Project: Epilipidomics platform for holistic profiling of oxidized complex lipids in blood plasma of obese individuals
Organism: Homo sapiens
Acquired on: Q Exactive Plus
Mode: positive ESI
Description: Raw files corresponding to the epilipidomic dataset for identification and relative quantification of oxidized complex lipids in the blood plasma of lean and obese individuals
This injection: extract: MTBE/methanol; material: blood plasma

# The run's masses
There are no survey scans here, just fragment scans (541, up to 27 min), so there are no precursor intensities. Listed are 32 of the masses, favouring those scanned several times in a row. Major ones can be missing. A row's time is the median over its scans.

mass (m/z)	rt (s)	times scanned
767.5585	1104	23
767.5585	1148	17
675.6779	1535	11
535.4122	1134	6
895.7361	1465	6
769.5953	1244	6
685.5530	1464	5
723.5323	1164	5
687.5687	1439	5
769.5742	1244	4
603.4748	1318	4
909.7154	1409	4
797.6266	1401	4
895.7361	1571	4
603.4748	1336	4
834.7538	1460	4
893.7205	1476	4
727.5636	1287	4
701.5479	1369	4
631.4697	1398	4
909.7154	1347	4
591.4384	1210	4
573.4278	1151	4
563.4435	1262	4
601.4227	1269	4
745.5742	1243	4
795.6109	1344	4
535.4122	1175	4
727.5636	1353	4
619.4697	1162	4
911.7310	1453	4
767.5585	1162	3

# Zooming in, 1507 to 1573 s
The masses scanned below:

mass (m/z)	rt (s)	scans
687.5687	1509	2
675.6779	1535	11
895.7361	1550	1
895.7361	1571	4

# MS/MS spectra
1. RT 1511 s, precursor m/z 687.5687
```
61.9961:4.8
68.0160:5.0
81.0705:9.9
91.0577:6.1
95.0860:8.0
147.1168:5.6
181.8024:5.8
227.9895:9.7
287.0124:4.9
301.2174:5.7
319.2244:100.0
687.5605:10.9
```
Best ion formula, uncertain: C45H76NaO3+.

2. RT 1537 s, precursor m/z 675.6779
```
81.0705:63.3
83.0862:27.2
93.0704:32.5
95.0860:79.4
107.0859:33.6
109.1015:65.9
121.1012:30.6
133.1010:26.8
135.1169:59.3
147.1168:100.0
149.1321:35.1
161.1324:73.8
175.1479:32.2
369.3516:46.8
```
Fragments with one fitting formula: 121.1012 C9H13+, 109.1015 C8H13+, 107.0859 C8H11+, 95.0860 C7H11+, 93.0704 C7H9+, 83.0862 C6H11+, 81.0705 C6H9+.

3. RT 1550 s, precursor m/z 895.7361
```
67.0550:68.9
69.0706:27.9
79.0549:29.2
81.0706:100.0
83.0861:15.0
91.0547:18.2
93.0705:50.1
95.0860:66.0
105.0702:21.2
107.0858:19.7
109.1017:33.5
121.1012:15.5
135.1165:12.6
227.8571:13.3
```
Best ion formula, uncertain: C55H100NaO7+.
Peaks:
  67.0550 = C5H7+
  69.0706 = C5H9+
  79.0549 = C6H7+
  81.0706 = C6H9+
  83.0861 = C6H11+
  91.0547 = C7H7+
  93.0705 = C7H9+
  95.0860 = C7H11+
  105.0702 = C8H9+
  107.0858 = C8H11+
  109.1017 = C8H13+
  121.1012 = C9H13+
  135.1165 = C10H15+

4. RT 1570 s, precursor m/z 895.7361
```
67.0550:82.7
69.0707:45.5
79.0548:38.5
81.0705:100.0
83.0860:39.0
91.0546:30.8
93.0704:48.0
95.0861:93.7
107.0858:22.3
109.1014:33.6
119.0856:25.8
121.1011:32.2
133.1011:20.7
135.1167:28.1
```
Best ion formula, uncertain: C55H100NaO7+.
Peaks:
  67.0550 = C5H7+
  69.0707 = C5H9+
  79.0548 = C6H7+
  81.0705 = C6H9+
  83.0860 = C6H11+
  91.0546 = C7H7+
  93.0704 = C7H9+
  95.0861 = C7H11+
  107.0858 = C8H11+
  109.1014 = C8H13+
  119.0856 = C9H11+
  121.1011 = C9H13+
  133.1011 = C10H13+
  135.1167 = C10H15+

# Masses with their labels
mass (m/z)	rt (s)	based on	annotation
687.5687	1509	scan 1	tentatively C45H76NaO3+
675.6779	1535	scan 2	unassigned
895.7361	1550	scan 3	tentatively C55H100NaO7+
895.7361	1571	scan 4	tentatively C55H100NaO7+